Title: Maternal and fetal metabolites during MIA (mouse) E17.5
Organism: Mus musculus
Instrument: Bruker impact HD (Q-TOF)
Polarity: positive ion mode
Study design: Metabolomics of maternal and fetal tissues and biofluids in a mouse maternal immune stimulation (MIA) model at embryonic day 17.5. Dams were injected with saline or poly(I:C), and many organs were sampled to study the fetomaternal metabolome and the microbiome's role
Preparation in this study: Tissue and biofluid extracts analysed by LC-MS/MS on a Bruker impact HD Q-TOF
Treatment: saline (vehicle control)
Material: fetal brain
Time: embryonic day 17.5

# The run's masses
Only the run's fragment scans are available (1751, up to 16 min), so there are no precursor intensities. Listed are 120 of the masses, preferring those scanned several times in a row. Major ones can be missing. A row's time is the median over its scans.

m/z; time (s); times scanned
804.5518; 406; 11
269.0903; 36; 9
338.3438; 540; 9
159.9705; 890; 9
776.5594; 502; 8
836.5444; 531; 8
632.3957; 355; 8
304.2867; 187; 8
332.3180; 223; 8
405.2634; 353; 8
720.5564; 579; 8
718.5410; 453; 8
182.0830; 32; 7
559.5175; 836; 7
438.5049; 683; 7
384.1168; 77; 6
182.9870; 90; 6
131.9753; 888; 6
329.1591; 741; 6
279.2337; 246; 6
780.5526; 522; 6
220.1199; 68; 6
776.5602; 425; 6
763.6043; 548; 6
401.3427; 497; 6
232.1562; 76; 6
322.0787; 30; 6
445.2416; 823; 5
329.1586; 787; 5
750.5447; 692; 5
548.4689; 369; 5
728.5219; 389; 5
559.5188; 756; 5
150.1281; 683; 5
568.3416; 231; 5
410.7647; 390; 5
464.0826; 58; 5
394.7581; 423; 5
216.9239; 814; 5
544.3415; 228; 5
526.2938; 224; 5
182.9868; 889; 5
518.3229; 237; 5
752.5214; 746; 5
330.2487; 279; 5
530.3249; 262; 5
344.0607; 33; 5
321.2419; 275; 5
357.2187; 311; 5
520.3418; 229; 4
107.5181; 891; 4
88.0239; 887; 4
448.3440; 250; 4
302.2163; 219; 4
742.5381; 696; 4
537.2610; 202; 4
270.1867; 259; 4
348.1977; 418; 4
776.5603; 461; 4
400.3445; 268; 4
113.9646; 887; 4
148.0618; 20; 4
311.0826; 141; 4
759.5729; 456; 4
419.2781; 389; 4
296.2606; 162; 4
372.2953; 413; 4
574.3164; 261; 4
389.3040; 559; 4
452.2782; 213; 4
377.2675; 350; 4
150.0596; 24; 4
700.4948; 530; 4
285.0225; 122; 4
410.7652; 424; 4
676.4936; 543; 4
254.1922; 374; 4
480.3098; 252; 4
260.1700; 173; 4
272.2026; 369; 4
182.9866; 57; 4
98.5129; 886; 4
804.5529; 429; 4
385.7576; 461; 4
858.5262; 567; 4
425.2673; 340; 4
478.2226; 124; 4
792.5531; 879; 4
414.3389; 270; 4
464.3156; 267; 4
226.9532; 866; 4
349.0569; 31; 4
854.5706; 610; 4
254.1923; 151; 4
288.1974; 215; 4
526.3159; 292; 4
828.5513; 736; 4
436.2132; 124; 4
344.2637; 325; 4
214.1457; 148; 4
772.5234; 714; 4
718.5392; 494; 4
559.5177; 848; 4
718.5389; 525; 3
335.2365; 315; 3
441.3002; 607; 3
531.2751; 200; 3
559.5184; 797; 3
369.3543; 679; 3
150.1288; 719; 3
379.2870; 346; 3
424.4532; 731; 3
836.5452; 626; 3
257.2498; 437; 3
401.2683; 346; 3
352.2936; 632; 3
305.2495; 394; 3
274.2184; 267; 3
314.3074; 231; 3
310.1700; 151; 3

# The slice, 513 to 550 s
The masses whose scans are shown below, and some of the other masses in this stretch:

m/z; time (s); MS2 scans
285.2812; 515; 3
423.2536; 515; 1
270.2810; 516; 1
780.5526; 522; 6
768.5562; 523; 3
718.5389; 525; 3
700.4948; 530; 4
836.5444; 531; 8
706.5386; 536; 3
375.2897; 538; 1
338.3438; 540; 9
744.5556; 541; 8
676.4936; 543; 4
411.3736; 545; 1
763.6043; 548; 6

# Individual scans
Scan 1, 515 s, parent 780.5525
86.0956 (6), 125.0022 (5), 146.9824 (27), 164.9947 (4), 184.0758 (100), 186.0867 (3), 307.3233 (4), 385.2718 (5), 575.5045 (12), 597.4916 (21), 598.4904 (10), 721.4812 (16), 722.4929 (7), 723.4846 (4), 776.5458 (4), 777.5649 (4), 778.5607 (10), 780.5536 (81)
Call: Best ion formula, uncertain: C42H80NNaO8P+. Estimated probability 0.62.
Peak formulas, by exact mass: 146.9824: C2H5NaO4P+ | 721.4812: C39H71NaO8P+ (loss of C3H9N) | 780.5536: precursor

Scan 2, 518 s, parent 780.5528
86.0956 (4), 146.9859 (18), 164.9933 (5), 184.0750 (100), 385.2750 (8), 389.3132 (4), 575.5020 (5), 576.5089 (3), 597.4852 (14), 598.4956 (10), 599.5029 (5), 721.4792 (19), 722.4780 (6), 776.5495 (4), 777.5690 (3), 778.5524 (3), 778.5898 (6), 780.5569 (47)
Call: Best ion formula, uncertain: C42H80NNaO8P+. Estimated probability 0.62. Likely class: Glycerophospholipids.
Peak formulas, by exact mass: 146.9859: C4H4O4P+ | 164.9933: C2H7NaO5P+ | 598.4956: C33H70NNaO4P+ | 721.4792: C39H71NaO8P+ (loss of C3H9N) | 722.4780: C38H70NNaO8P+ (loss of C4H10) | 780.5569: precursor

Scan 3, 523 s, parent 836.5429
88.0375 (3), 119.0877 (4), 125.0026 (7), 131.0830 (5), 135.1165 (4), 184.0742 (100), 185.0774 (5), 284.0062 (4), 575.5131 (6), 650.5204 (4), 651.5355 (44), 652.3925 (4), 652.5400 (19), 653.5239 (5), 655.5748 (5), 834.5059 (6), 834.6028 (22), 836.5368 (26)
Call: Fragments are those of a phosphatidylserine. Mass fits PS 40:6, C46H78NO10P, as [M+H]+. Sum composition; the individual chains are not resolved.
Peak formulas, by exact mass: 655.5748: C43H75O4+

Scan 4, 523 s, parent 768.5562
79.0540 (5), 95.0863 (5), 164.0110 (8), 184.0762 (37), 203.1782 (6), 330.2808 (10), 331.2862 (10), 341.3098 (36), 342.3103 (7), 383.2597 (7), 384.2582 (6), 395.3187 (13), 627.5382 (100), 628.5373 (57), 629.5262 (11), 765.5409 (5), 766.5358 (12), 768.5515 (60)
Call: Precursor loses C2H8NO4P to 627.5382. Small ions: 95.0863 C7H11+.

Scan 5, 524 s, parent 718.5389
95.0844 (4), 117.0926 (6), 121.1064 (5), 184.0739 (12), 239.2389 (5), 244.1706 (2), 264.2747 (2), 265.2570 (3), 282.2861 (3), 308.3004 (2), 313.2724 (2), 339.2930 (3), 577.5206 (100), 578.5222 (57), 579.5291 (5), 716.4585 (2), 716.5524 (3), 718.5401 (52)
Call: Ion formula C39H77NO8P+; adduct and structure open. Estimated probability 1.00. Likely class: Glycerophospholipids.
Peak formulas, by exact mass: 117.0926: C6H13O2+ | 184.0739: C5H15NO4P+ | 239.2389: C16H31O+ | 577.5206: C37H69O4+ | 718.5401: precursor

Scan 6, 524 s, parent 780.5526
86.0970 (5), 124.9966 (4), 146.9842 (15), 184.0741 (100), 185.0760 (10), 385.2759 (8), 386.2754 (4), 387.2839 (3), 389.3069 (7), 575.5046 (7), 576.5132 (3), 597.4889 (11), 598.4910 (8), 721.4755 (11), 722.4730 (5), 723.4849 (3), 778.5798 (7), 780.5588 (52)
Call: Best ion formula, uncertain: C42H80NNaO8P+. Estimated probability 0.62.
Peak formulas, by exact mass: 86.0970: C5H12N+ | 780.5588: precursor

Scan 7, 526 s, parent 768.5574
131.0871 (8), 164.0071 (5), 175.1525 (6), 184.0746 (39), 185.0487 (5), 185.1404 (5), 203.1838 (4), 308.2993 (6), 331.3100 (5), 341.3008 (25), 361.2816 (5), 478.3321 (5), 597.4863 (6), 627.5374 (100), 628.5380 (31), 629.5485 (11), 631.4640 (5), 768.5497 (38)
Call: Ion formula C43H79NO8P+; adduct and structure open. Estimated probability 0.98. Likely class: Glycerophospholipids.
Peak formulas, by exact mass: 131.0871: C10H11+ | 184.0746: C5H15NO4P+ | 478.3321: C24H49NO6P+ | 597.4863: C32H70O7P+ | 627.5374: C41H71O4+

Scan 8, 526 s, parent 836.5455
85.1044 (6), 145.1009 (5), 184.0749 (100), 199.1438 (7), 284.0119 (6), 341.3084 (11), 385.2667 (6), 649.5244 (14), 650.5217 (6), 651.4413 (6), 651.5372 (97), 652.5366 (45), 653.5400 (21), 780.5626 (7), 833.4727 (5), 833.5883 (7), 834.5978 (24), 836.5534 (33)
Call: Fragments are those of a phosphatidylserine. Mass fits PS 40:6, C46H78NO10P, as [M+H]+.
Peak formulas, by exact mass: 341.3084: C21H41O3+ | 651.4413: C37H64O7P+ | 652.5366: C42H70NO4+ | 780.5626: C44H79NO8P+ (loss of C2O2) | 836.5534: precursor

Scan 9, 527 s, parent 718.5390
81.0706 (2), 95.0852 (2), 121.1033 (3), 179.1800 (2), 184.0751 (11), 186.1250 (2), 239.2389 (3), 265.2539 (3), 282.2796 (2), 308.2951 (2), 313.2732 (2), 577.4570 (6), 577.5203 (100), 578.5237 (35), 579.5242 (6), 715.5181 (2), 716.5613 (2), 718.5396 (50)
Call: Ion formula C39H77NO8P+; adduct and structure open. Estimated probability 1.00. Likely class: Glycerophospholipids.
Peak formulas, by exact mass: 184.0751: C5H15NO4P+ | 577.5203: C37H69O4+ | 718.5396: precursor

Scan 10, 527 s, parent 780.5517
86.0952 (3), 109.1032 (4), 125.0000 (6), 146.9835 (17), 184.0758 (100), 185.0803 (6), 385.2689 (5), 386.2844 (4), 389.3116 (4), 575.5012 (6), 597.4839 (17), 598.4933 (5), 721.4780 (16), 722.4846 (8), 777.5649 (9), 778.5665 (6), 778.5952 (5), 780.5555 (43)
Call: Best ion formula, uncertain: C42H80NNaO8P+. Estimated probability 0.62.
Peak formulas, by exact mass: 146.9835: C2H5NaO4P+ | 780.5555: precursor

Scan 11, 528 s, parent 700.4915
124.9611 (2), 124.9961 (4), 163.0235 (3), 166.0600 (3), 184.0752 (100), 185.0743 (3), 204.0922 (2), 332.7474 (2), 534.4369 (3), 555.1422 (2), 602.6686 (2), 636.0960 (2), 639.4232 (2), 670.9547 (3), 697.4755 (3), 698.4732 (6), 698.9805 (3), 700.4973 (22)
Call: Level 3: PC 30:3 | C38H70NO8P | [M+H]+.
Peak formulas, by exact mass: 184.0752: C5H15NO4P+ | 700.4973: precursor

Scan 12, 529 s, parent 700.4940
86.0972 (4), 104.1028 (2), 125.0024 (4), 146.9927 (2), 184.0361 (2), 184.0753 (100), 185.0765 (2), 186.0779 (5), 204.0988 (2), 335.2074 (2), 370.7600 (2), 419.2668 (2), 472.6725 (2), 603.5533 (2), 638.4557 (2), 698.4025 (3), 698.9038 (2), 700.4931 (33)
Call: Lipid: PC 30:3 (C38H70NO8P, [M+H]+). Sum composition; the individual chains are not resolved.
Peak formulas, by exact mass: 184.0753: C5H15NO4P+ | 700.4931: precursor

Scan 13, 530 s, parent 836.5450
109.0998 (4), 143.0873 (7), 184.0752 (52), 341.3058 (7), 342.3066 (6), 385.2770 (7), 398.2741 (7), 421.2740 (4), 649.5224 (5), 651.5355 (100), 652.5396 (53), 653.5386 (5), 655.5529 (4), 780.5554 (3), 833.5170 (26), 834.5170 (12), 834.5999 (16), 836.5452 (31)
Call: phosphatidylserine; PS 40:6; C46H78NO10P; [M+H]+.
Peak formulas, by exact mass: 143.0873: C11H11+ | 341.3058: C21H41O3+ | 385.2770: C25H37O3+ | 398.2741: C25H36NO3+ | 655.5529: C39H75O7+ | 836.5452: precursor

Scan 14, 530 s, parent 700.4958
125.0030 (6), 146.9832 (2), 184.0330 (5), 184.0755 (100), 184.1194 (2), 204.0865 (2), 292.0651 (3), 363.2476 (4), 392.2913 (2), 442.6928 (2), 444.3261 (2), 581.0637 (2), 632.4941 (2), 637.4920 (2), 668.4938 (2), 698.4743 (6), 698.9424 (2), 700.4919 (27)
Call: PC 30:3, C38H70NO8P, [M+H]+; phosphatidylcholine by its class-specific fragments. Only the total of carbons and double bonds is known.
Peak formulas, by exact mass: 184.0755: C5H15NO4P+ | 700.4919: precursor

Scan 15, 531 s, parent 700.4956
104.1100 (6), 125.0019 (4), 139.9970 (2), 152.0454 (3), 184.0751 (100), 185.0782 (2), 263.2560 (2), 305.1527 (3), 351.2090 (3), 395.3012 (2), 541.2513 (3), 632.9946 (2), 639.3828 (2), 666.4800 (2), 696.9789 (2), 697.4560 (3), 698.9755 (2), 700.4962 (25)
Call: phosphatidylcholine; PC 30:3; C38H70NO8P; [M+H]+. Only the total of carbons and double bonds is known.
Peak formulas, by exact mass: 184.0751: C5H15NO4P+ | 700.4962: precursor

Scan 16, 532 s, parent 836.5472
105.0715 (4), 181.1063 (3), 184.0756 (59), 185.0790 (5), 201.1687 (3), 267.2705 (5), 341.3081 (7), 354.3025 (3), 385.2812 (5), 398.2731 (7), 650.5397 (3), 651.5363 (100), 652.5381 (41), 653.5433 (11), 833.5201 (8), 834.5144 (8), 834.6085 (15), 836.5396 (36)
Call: Level 3: PS 40:6 | C46H78NO10P | [M+H]+.
Peak formulas, by exact mass: 267.2705: C18H35O+ | 341.3081: C21H41O3+ | 398.2731: C25H36NO3+

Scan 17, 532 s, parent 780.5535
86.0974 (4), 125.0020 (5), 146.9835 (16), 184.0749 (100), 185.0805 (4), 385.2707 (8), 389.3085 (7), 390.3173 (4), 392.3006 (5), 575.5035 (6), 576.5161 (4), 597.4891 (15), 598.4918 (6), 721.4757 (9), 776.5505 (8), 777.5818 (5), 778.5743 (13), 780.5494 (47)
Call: Best ion formula, uncertain: C42H80NNaO8P+. Estimated probability 0.62. Likely class: Glycerophospholipids.
Peak formulas, by exact mass: 146.9835: C2H5NaO4P+ | 389.3085: C25H41O3+ | 575.5035: C35H68NaO4+ | 780.5494: precursor

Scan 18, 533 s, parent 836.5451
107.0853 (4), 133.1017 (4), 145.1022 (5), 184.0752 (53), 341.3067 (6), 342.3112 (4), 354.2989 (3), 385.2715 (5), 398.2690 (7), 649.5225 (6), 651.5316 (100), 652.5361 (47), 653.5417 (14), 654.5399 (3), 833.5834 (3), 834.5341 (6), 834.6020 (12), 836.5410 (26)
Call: Likely formula C46H78NO10P ([M+H]+, ion C46H79NO10P+). Estimated probability 0.95.
Peak formulas, by exact mass: 145.1022: C11H13+ | 184.0752: C5H15NO4P+ | 341.3067: C21H41O3+ | 398.2690: C18H41NO6P+ | 836.5410: precursor

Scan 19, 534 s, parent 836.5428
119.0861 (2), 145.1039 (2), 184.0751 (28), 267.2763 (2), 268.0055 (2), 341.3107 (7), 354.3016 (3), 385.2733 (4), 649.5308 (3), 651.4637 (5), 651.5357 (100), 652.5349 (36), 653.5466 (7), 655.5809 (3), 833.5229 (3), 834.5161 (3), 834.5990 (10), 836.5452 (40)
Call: PS 40:6, C46H78NO10P, [M+H]+; phosphatidylserine by its class-specific fragments.
Peak formulas, by exact mass: 385.2733: C18H42O6P+ | 836.5452: precursor

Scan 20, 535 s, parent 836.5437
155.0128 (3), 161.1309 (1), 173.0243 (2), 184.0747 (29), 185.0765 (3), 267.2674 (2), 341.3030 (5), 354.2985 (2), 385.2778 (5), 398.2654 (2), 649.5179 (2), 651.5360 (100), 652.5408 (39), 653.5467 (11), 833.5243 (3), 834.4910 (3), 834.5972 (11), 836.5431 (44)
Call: [M+H]+ of PS 40:6, C46H78NO10P (rule-based lipid annotation). Sum composition; the individual chains are not resolved.
Peak formulas, by exact mass: 385.2778: C25H37O3+ | 836.5431: precursor

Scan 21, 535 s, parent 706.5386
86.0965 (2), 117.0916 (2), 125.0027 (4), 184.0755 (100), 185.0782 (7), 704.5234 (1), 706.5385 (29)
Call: phosphatidylcholine; PC 30:0; C38H76NO8P; [M+H]+. Only the total of carbons and double bonds is known.
Peak formulas, by exact mass: 184.0755: C5H15NO4P+ | 706.5385: precursor

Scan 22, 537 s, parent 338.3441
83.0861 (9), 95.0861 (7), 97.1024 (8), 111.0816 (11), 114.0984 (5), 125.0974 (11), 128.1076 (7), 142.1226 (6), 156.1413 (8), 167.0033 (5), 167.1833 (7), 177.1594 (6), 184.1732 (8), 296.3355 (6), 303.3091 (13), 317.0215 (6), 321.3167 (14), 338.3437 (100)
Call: Tentatively the lipid FA 22:1 amide (C22H43NO, [M+H]+).

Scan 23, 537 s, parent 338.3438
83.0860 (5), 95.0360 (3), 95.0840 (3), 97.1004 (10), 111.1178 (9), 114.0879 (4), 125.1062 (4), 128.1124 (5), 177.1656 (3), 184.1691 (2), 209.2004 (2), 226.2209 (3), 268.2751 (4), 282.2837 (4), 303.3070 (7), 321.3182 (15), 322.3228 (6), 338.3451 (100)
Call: Probably FA 22:1 amide, C22H43NO, as [M+H]+.

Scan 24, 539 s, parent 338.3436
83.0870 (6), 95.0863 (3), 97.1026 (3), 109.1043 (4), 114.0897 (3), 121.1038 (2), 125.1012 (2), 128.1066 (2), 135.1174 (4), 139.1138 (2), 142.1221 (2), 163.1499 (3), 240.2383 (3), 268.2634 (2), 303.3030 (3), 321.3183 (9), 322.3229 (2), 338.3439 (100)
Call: Ion formula C22H44NO+; adduct and structure open.

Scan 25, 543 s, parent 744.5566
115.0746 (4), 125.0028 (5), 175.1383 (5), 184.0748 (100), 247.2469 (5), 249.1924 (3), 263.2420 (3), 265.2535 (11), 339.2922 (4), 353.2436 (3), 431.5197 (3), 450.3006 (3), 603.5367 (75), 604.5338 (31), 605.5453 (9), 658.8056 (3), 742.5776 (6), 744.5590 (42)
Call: Ion formula C41H79NO8P+; adduct and structure open. Estimated probability 0.99. Likely class: Glycerophospholipids.
Peak formulas, by exact mass: 184.0748: C5H15NO4P+ | 265.2535: C18H33O+ | 603.5367: C39H71O4+ | 604.5338: C38H70NO4+ | 744.5590: precursor

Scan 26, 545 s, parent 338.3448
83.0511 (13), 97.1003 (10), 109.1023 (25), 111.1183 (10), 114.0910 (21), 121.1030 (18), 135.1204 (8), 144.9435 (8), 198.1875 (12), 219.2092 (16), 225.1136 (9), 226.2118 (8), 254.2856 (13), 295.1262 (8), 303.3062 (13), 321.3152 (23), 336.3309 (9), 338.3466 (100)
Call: Ion formula C22H44NO+; adduct and structure open. This scan alone may not settle the call.

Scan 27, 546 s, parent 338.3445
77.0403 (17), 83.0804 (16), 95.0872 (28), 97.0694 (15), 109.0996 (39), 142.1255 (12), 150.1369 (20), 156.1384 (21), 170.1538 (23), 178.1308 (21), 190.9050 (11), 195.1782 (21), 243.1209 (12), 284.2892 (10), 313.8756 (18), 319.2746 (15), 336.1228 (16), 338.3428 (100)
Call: Best ion formula, uncertain: C22H44NO+. This scan alone may not settle the call.

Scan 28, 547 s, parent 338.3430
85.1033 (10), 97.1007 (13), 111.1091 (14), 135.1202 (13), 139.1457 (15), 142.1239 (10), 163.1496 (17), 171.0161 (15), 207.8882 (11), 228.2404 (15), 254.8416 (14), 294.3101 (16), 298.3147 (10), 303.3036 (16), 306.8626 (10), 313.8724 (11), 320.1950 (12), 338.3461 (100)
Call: Ion formula C22H44NO+; adduct and structure open. This scan alone may not settle the call.

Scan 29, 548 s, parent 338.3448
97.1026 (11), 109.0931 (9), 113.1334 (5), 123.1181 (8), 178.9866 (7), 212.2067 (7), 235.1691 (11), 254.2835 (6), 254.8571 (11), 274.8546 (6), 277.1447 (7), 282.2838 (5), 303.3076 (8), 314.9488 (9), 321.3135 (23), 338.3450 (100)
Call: Best ion formula, uncertain: C22H44NO+. This scan alone may not settle the call.

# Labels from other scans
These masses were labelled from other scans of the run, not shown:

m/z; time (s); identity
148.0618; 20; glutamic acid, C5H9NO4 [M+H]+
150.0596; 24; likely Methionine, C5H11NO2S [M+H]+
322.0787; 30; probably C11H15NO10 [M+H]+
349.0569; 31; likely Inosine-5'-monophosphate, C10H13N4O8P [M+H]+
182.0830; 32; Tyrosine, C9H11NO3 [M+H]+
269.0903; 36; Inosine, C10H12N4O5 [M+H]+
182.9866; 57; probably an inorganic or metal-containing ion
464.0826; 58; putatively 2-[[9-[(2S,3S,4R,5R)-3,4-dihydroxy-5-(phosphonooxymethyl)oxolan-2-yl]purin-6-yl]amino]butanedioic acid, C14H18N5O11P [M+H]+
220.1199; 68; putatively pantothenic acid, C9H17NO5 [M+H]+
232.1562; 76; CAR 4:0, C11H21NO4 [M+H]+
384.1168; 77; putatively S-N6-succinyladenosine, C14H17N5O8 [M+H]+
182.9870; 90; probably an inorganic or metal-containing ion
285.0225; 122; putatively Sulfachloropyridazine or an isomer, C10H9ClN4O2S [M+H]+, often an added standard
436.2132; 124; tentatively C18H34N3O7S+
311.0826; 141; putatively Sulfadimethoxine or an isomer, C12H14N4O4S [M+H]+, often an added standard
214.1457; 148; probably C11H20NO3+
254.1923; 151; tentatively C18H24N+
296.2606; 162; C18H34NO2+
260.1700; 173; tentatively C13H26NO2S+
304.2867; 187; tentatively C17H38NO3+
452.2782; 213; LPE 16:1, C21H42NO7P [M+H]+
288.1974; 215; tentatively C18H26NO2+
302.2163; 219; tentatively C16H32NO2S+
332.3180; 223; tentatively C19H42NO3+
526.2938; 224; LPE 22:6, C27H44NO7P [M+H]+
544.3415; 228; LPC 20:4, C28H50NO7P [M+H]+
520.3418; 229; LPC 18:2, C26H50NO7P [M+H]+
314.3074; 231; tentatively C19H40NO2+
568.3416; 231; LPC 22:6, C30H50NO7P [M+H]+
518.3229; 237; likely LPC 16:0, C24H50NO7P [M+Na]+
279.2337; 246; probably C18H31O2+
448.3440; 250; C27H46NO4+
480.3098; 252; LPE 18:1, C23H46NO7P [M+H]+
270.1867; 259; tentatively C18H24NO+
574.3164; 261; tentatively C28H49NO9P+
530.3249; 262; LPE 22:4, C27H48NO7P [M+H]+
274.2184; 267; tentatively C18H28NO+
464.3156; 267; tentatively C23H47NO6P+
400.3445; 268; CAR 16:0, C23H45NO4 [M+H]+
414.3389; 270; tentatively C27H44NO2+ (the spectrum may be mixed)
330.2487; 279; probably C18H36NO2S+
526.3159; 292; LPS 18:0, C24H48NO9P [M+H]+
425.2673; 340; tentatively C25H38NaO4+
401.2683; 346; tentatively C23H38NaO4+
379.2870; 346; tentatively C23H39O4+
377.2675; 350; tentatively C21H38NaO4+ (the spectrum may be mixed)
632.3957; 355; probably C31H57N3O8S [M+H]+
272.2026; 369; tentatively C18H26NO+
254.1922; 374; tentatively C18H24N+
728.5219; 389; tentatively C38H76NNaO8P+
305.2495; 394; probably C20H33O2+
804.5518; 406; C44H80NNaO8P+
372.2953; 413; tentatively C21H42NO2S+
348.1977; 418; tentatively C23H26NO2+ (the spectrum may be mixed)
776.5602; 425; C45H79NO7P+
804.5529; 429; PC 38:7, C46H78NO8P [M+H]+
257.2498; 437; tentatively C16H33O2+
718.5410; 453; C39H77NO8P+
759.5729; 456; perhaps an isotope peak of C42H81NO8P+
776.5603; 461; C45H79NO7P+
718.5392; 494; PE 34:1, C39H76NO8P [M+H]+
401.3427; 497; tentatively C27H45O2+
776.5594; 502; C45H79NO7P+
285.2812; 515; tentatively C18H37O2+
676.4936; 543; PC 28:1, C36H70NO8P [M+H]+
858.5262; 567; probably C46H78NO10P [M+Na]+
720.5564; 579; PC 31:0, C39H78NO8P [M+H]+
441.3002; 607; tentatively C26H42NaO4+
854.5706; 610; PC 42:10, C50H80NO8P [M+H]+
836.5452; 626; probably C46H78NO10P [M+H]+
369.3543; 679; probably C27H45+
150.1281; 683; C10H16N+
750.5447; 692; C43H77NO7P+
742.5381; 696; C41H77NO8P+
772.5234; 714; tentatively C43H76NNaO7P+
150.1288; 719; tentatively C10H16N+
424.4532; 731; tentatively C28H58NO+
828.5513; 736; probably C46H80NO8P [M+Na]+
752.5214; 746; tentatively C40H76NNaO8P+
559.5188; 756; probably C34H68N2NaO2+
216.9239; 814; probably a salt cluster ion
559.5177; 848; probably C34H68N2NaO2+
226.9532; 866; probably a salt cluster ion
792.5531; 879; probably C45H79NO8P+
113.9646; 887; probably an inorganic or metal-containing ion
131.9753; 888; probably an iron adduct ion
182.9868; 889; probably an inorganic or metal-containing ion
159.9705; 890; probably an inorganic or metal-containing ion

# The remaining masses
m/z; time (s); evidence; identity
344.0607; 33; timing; probably [M+Na]+ of the molecule that gives 322.0787 (C11H15NO10)
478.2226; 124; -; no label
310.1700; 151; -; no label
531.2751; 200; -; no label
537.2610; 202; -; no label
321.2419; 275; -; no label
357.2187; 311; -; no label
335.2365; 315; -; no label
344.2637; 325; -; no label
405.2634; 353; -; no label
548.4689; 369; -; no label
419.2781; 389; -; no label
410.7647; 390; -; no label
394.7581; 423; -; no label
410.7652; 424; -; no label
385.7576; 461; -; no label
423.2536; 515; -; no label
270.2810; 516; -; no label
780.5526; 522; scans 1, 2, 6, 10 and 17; tentatively C42H80NNaO8P+
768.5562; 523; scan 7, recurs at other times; C43H79NO8P+ (perhaps background, or a peak's tail)
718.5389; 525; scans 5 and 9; C39H77NO8P+
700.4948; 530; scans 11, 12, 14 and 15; PC 30:3, C38H70NO8P [M+H]+
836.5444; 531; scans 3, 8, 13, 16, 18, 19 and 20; PS 40:6, C46H78NO10P [M+H]+
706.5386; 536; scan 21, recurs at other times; PC 30:0, C38H76NO8P [M+H]+ (perhaps background, or a peak's tail)
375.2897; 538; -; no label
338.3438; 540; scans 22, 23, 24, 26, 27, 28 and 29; likely FA 22:1 amide, C22H43NO [M+H]+, usually a lab contaminant
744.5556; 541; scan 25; C41H79NO8P+
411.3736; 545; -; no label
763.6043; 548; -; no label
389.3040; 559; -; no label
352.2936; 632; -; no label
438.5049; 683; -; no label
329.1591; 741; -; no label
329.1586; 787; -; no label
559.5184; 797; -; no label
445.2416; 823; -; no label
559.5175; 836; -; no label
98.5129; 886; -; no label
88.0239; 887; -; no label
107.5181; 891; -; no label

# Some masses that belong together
- At 30 s, 2 masses probably come from one molecule, C11H15NO10: 322.0787 [M+H]+ and 344.0607 [M+Na]+.